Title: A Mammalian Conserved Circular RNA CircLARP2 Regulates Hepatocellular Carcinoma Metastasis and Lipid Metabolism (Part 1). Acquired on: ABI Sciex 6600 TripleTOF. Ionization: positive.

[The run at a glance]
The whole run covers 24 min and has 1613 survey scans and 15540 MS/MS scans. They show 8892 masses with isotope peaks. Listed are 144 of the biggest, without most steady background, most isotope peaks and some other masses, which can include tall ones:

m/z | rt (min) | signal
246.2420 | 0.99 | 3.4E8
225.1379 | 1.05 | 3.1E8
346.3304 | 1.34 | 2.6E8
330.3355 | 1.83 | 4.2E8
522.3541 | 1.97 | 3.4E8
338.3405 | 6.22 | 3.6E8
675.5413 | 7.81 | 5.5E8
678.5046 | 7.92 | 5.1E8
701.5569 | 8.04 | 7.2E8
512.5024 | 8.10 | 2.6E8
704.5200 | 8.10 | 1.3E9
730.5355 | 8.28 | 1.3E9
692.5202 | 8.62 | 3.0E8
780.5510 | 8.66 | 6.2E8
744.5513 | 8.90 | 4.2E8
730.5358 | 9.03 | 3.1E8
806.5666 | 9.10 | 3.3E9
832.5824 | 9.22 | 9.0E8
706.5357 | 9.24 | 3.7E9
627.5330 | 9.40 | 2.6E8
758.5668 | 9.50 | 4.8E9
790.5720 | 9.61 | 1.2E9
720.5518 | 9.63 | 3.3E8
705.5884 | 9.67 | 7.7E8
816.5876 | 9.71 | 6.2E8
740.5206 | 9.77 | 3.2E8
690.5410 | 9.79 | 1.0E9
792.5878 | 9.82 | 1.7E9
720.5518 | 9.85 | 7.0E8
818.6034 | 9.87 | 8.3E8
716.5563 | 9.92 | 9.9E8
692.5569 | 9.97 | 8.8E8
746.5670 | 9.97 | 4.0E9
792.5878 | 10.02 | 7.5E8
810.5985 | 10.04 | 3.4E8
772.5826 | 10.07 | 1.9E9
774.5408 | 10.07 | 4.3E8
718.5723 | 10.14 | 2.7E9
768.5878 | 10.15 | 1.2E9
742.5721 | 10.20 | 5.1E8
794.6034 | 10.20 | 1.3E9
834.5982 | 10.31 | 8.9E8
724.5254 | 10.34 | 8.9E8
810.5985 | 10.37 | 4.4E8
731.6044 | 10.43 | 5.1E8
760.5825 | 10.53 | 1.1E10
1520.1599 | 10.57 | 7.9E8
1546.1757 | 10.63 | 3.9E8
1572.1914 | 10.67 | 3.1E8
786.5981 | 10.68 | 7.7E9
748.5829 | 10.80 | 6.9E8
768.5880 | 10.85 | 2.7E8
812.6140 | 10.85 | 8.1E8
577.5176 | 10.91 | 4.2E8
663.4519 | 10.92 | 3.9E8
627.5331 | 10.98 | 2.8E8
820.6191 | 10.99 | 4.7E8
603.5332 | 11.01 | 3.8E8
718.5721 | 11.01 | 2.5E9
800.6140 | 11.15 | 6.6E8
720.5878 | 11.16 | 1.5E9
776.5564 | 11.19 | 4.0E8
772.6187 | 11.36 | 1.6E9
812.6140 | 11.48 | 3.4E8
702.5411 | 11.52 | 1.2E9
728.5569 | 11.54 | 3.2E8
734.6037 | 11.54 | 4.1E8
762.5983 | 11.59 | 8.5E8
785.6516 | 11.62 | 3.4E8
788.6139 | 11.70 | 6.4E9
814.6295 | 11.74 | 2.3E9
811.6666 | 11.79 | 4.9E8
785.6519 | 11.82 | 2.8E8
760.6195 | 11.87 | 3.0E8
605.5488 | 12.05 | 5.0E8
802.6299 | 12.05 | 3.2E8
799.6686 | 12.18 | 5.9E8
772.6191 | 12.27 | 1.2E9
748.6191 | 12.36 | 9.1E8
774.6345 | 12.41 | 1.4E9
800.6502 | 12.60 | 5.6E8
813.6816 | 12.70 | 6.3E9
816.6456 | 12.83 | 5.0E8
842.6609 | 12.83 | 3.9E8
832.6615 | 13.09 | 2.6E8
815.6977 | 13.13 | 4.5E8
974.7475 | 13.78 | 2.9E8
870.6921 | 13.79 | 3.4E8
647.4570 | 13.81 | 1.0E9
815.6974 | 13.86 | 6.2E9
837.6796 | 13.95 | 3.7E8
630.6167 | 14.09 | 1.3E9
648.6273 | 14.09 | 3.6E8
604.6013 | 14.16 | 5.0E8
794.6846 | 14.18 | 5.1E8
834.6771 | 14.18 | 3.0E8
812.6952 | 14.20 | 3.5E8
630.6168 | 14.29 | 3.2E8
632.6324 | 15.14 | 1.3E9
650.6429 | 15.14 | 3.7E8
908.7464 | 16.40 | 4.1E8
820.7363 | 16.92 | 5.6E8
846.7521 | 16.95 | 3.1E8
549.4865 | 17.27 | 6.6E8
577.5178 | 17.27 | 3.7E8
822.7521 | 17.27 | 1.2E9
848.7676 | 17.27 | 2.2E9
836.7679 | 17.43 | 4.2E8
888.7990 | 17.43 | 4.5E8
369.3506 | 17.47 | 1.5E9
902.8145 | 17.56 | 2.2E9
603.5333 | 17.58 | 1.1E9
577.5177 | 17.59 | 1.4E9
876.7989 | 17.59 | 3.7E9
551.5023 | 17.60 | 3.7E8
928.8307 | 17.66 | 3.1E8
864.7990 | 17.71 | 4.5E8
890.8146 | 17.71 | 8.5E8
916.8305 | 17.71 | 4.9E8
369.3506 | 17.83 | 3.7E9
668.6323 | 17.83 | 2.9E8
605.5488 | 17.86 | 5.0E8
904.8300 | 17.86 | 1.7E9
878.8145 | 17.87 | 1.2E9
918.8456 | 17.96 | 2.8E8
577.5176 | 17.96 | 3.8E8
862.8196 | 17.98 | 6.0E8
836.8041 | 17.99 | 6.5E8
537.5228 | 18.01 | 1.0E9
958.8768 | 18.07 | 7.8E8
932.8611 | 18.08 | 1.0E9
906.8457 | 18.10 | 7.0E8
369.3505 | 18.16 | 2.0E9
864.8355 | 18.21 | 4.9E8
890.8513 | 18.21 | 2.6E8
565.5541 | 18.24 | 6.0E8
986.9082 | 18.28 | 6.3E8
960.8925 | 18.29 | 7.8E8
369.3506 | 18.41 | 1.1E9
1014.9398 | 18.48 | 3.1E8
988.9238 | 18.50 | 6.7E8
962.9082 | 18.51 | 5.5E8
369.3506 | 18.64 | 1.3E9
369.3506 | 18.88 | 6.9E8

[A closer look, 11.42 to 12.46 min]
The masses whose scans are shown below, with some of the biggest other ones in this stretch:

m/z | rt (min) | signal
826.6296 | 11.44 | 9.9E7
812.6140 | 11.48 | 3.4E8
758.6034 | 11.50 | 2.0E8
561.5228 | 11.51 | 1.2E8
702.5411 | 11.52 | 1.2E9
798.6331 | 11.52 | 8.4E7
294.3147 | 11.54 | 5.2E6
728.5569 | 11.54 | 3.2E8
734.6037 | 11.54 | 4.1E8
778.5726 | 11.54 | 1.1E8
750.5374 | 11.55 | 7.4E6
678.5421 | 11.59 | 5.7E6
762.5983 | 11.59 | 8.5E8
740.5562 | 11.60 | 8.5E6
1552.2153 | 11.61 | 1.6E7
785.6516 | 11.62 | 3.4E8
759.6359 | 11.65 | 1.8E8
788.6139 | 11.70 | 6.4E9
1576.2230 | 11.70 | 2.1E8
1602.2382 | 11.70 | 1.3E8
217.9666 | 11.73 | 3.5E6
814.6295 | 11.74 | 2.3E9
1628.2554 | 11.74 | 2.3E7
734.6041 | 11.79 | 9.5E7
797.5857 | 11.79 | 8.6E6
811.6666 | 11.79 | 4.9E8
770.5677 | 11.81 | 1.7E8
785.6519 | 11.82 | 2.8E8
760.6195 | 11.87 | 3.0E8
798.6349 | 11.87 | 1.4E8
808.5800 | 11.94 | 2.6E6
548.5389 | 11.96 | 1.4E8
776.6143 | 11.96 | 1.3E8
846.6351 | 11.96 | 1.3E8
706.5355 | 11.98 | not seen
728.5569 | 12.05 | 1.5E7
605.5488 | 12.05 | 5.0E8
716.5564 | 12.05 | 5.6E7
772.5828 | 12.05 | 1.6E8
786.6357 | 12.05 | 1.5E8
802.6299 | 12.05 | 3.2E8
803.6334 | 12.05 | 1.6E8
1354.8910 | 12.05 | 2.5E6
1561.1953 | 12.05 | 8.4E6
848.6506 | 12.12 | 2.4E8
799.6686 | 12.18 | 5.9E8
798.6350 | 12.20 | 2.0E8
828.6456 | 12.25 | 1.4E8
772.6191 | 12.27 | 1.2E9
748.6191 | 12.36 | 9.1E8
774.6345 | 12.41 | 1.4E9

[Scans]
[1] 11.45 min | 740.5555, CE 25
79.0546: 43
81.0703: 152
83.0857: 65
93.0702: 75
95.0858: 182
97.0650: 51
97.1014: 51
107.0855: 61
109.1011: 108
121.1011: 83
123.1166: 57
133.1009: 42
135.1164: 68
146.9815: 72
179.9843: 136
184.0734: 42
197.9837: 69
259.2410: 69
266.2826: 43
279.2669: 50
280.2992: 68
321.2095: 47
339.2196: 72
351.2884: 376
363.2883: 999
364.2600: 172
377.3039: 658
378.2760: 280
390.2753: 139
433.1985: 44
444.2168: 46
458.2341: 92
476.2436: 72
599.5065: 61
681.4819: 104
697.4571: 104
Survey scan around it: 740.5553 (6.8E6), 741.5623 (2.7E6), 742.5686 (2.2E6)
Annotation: Lipid PC O-32:1 (C40H80NO7P, [M+Na]+); chains and positions are not fixed. This ion alone may not settle the call. Estimated probability 0.91.
Assigned peaks: m/z 681.4819 C37H71NaO7P+ | m/z 390.2753 C18H42NNaO4P+ | m/z 364.2600 C22H36O4+• | m/z 351.2884 C22H39O3+ | m/z 280.2992 C19H38N+ | m/z 279.2669 C17H36NaO+ | m/z 146.9815 C2H5NaO4P+ | m/z 135.1164 C10H15+ | m/z 133.1009 C10H13+ | m/z 123.1166 C9H15+ | m/z 121.1011 C9H13+ | m/z 109.1011 C8H13+ | m/z 107.0855 C8H11+ | m/z 97.1014 C7H13+ | m/z 97.0650 C6H9O+ | m/z 95.0858 C7H11+ | m/z 93.0702 C7H9+ | m/z 83.0857 C6H11+ | m/z 81.0703 C6H9+ | m/z 79.0546 C6H7+

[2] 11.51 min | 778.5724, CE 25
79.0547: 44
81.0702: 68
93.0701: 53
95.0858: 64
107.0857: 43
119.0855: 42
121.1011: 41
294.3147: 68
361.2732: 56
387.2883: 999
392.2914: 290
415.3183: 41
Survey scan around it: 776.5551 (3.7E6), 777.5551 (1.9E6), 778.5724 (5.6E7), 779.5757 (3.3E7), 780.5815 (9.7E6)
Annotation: Composition C45H81NO7P+; not identified further. Estimated probability 1.00. Likely class: Glycerophospholipids.
Assigned peaks: m/z 392.2914 C20H43NO4P+ | m/z 387.2883 C25H39O3+ | m/z 361.2732 C23H37O3+ | m/z 294.3147 C20H40N+ | m/z 121.1011 C9H13+ | m/z 119.0855 C9H11+ | m/z 107.0857 C8H11+ | m/z 95.0858 C7H11+ | m/z 93.0701 C7H9+ | m/z 81.0702 C6H9+ | m/z 79.0547 C6H7+

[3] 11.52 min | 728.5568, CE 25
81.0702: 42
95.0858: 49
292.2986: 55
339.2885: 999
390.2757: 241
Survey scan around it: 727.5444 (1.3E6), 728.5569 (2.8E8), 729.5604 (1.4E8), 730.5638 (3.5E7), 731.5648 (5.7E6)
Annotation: Likely formula C41H78NO7P ([M+H]+, ion C41H79NO7P+). Estimated probability 0.91. Likely class: Glycerophospholipids.
Assigned peaks: m/z 390.2757 C20H41NO4P+ | m/z 339.2885 C21H39O3+ | m/z 95.0858 C7H11+ | m/z 81.0702 C6H9+

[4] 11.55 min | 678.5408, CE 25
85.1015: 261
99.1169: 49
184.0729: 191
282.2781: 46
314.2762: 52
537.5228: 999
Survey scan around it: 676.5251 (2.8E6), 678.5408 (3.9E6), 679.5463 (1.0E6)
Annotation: Composition C37H77NO7P+; not identified further. Estimated probability 0.99. Likely class: Glycerophospholipids.
Assigned peaks: m/z 537.5228 C35H69O3+ | m/z 184.0729 C5H15NO4P+ | m/z 99.1169 C7H15+ | m/z 85.1015 C6H13+

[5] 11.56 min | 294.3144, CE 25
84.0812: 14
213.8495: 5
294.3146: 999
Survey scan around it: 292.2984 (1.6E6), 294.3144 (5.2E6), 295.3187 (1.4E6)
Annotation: Composition C20H40N+; not identified further. This scan alone may not settle the call. Estimated probability 0.96.
Assigned peaks: m/z 294.3146 C20H40N+ precursor | m/z 84.0812 C5H10N+
Structure candidates for C20H39N [M+H]+, most likely first: 2-[(Z)-2-methyltetradec-2-enyl]piperidine, CCCCCCCCCCCC=C(C)CC1CCCCN1 0.10 | other 0.90

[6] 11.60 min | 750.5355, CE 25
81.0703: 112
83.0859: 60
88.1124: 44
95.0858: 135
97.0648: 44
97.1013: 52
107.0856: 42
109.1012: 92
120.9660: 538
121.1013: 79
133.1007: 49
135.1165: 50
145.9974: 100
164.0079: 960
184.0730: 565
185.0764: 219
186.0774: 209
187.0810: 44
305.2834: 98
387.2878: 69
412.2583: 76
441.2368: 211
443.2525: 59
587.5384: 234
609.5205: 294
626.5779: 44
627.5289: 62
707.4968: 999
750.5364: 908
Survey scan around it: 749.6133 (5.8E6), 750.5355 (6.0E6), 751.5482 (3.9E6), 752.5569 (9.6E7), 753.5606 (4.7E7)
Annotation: Appears at about the same time as scan 3, and together they fit one molecule, C41H78NO7P, as [M+H]+ there and [M+Na]+ here. From this scan alone: By mass alone: 121.1013 C9H13+, 109.1012 C8H13+, 97.1013 C7H13+, 95.0858 C7H11+, 83.0859 C6H11+, 81.0703 C6H9+.

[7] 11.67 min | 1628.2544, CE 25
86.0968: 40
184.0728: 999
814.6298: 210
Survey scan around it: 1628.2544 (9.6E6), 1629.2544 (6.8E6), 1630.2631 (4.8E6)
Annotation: Likely the lipid PC 38:2 (C46H88NO8P, [2M+H]+). This ion alone may not settle the call. Estimated probability 0.81.
Assigned peaks: m/z 184.0728 C5H15NO4P+ | m/z 86.0968 C5H12N+

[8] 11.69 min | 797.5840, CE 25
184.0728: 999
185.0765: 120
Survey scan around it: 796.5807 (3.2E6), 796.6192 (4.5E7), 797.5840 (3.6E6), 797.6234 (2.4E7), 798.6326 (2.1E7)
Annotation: Best ion formula, uncertain: C45H83NO8P+. The spectrum may be mixed.

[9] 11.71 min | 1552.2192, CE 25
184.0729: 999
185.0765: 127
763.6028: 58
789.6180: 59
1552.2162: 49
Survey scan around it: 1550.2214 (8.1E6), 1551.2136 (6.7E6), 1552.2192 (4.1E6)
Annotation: Lipid PC 35:0 (C43H86NO8P, [2M+H]+); chains and positions are not fixed. This ion alone may not settle the call. Estimated probability 0.91.
Assigned peaks: m/z 1552.2162 C86H173N2O16P2+ precursor | m/z 184.0729 C5H15NO4P+

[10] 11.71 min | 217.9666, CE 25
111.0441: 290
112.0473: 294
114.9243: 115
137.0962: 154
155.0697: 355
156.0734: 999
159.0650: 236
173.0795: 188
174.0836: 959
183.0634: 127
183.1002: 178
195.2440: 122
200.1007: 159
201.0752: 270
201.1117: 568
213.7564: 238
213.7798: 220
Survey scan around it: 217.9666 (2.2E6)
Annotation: Unassigned.

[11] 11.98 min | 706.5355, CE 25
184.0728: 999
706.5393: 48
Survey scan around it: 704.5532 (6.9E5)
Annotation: Lipid: PC 30:0 (C38H76NO8P, [M+H]+).
Assigned peaks: m/z 706.5393 C38H77NO8P+ precursor | m/z 184.0728 C5H15NO4P+

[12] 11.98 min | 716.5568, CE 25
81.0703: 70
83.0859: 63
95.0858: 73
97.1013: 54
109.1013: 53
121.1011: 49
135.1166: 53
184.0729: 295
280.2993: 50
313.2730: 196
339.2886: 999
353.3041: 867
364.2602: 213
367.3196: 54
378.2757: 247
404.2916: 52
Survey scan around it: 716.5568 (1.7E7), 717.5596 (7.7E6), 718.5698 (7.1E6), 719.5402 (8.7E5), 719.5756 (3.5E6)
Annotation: Likely formula C40H78NO7P ([M+H]+, ion C40H79NO7P+). Estimated probability 0.98. Likely class: Glycerophospholipids.
Assigned peaks: m/z 404.2916 C21H43NO4P+ | m/z 378.2757 C19H41NO4P+ | m/z 367.3196 C23H43O3+ | m/z 364.2602 C18H39NO4P+ | m/z 353.3041 C22H41O3+ | m/z 339.2886 C21H39O3+ | m/z 313.2730 C19H37O3+ | m/z 280.2993 C19H38N+ | m/z 184.0729 C5H15NO4P+ | m/z 135.1166 C10H15+ | m/z 121.1011 C9H13+ | m/z 109.1013 C8H13+ | m/z 97.1013 C7H13+ | m/z 95.0858 C7H11+ | m/z 83.0859 C6H11+ | m/z 81.0703 C6H9+

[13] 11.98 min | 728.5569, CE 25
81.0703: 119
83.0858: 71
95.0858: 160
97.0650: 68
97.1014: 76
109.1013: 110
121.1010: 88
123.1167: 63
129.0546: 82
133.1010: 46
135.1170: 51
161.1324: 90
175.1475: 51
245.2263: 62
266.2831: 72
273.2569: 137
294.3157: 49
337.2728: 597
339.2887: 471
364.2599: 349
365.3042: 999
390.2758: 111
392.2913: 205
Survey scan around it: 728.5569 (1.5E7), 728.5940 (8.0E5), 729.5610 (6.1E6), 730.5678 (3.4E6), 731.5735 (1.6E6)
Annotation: Likely formula C41H78NO7P ([M+H]+, ion C41H79NO7P+). Estimated probability 0.99. Likely class: Glycerophospholipids.
Assigned peaks: m/z 392.2913 C20H43NO4P+ | m/z 390.2758 C20H41NO4P+ | m/z 365.3042 C23H41O3+ | m/z 364.2599 C22H36O4+• | m/z 339.2887 C21H39O3+ | m/z 337.2728 C21H37O3+ | m/z 294.3157 C20H40N+ | m/z 273.2569 C20H33+ | m/z 245.2263 C18H29+ | m/z 175.1475 C13H19+ | m/z 161.1324 C12H17+ | m/z 135.1170 C10H15+ | m/z 133.1010 C10H13+ | m/z 129.0546 C6H9O3+ | m/z 123.1167 C9H15+ | m/z 121.1010 C9H13+ | m/z 109.1013 C8H13+ | m/z 97.1014 C7H13+ | m/z 97.0650 C6H9O+ | m/z 95.0858 C7H11+ | m/z 83.0858 C6H11+ | m/z 81.0703 C6H9+

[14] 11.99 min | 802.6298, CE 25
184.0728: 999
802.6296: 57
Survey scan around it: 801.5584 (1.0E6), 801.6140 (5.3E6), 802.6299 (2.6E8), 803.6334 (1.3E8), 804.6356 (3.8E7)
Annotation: Lipid PC 37:1 (C45H88NO8P, [M+H]+); chains and positions are not fixed. Estimated probability 1.00.
Assigned peaks: m/z 802.6296 C45H89NO8P+ precursor | m/z 184.0728 C5H15NO4P+

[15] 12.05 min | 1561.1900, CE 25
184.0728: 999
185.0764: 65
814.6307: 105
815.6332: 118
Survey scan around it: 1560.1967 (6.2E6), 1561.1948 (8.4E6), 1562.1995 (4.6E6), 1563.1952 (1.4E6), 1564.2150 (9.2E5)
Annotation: Best ion formula, uncertain: C86H168N3O16P2+.
Assigned peaks: m/z 184.0728 C5H15NO4P+

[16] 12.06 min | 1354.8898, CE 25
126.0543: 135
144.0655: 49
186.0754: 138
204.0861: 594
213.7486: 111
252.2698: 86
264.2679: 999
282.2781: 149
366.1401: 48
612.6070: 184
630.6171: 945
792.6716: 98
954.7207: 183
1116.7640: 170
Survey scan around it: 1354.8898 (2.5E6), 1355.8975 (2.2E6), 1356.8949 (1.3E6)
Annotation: Tentatively GA1 d18:1/24:1, CCCCCCCCC=CCCCCCCCCCCCCCC(=O)NC(COC1OC(CO)C(OC2OC(CO)C(OC3OC(CO)C(O)C(OC4OC(CO)C(O)C(O)C4O)C3NC(C)=O)C(O)C2O)C(O)C1O)C(O)C=CCCCCCCCCCCCCC or a related isomer (C68H124N2O23, [M+NH4]+). Estimated probability 0.52.
Assigned peaks: m/z 1116.7640 C56H110NO20+ | m/z 954.7207 C49H100N3O14+ | m/z 366.1401 C14H24NO10+ | m/z 264.2679 C18H34N+ | m/z 204.0861 C8H14NO5+ | m/z 186.0754 C8H12NO4+ | m/z 144.0655 C6H10NO3+ | m/z 126.0543 C6H8NO2+

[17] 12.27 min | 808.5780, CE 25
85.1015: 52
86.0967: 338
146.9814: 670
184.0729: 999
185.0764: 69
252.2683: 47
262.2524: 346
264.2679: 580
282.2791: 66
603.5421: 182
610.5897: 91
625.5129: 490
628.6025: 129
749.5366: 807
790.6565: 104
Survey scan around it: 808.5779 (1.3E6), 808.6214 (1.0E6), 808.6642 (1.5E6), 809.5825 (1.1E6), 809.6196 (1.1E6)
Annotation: Best ion formula, uncertain: C44H84NNaO8P+. This ion alone may not settle the call. Estimated probability 0.51. The spectrum may be mixed.
Assigned peaks: m/z 610.5897 C40H77NNaO+ | m/z 282.2791 C18H36NO+ | m/z 264.2679 C18H34N+ | m/z 262.2524 C18H32N+ | m/z 252.2683 C17H34N+ | m/z 146.9814 C2H5NaO4P+ | m/z 86.0967 C5H12N+ | m/z 85.1015 C6H13+

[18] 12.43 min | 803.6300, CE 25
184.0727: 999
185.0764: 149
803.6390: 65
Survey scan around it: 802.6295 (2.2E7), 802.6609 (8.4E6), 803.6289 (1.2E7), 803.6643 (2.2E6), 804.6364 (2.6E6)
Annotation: Likely the lipid PC 37:1 (C45H88NO8P, [M+H]+). What was isolated is the M+1 isotope of that ion. Estimated probability 0.88.

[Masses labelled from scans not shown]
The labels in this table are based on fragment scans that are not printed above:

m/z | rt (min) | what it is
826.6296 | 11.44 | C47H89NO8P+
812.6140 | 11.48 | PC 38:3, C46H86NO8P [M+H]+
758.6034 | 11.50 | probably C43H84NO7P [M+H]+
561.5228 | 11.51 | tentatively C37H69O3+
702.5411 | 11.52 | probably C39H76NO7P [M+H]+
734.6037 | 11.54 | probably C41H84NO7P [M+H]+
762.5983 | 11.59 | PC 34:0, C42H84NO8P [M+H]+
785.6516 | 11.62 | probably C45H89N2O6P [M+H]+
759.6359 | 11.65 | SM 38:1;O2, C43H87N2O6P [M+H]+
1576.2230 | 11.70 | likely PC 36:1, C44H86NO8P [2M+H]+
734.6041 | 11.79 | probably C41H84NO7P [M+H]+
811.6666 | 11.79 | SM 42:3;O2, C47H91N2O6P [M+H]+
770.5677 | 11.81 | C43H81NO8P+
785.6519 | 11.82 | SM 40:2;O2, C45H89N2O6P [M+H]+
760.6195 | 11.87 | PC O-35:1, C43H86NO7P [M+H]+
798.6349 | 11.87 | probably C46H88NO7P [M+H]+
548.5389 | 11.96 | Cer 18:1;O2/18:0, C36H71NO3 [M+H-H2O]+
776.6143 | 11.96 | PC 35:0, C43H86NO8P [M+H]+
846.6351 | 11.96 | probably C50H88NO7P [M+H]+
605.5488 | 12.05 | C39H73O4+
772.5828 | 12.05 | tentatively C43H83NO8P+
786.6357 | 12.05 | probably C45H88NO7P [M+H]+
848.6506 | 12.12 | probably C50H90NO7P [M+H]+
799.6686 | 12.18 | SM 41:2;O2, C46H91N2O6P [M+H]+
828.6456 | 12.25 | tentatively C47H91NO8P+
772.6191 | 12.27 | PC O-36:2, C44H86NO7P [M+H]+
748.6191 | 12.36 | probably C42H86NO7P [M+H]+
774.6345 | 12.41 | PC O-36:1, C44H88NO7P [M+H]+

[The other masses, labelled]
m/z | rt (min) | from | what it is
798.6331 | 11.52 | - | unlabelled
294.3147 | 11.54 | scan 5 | probably C20H40N+
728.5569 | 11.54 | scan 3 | probably C41H78NO7P [M+H]+
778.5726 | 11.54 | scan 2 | C45H81NO7P+
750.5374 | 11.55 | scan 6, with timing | probably [M+Na]+ of the molecule that gives 728.5569 (C41H78NO7P)
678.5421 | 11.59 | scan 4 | C37H77NO7P+
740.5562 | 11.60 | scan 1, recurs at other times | likely PC O-32:1, C40H80NO7P [M+Na]+ (perhaps background, or a peak's tail)
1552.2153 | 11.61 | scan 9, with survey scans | probably an isotope peak of 1550.2086, and not the ion that its scan alone suggests
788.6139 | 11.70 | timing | probably [M+H]+ of the molecule that gives 1576.2230 (likely PC 36:1)
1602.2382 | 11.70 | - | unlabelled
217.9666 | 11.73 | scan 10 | unlabelled
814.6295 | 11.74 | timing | probably [M+H]+ of the molecule that gives 1628.2554 (likely PC 38:2)
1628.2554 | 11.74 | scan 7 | likely PC 38:2, C46H88NO8P [2M+H]+
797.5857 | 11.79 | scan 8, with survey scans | probably an isotope peak of 796.5826
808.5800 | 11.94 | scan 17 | tentatively C44H84NNaO8P+ (the spectrum may be mixed)
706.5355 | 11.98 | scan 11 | PC 30:0, C38H76NO8P [M+H]+ (not in the survey scan, so doubtful)
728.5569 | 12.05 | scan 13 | probably C41H78NO7P [M+H]+
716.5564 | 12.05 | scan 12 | probably C40H78NO7P [M+H]+
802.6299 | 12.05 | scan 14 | PC 37:1, C45H88NO8P [M+H]+
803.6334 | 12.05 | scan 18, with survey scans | probably an isotope peak of 802.6299
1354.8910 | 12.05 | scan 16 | tentatively GA1 d18:1/24:1 or an isomer, C68H124N2O23 [M+NH4]+
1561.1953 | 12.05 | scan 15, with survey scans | probably an isotope peak of 1560.1934, and not the ion that its scan alone suggests
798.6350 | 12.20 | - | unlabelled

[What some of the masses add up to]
- At 11.54 min, 2 masses probably come from one molecule, C41H78NO7P: 728.5569 [M+H]+ and 750.5374 [M+Na]+.
- At 11.70 min, 2 masses probably come from one molecule, likely PC 36:1 (C44H86NO8P): 1576.2230 [2M+H]+ and 788.6139 [M+H]+.
- At 11.74 min, 2 masses probably come from one molecule, likely PC 38:2 (C46H88NO8P): 1628.2554 [2M+H]+ and 814.6295 [M+H]+.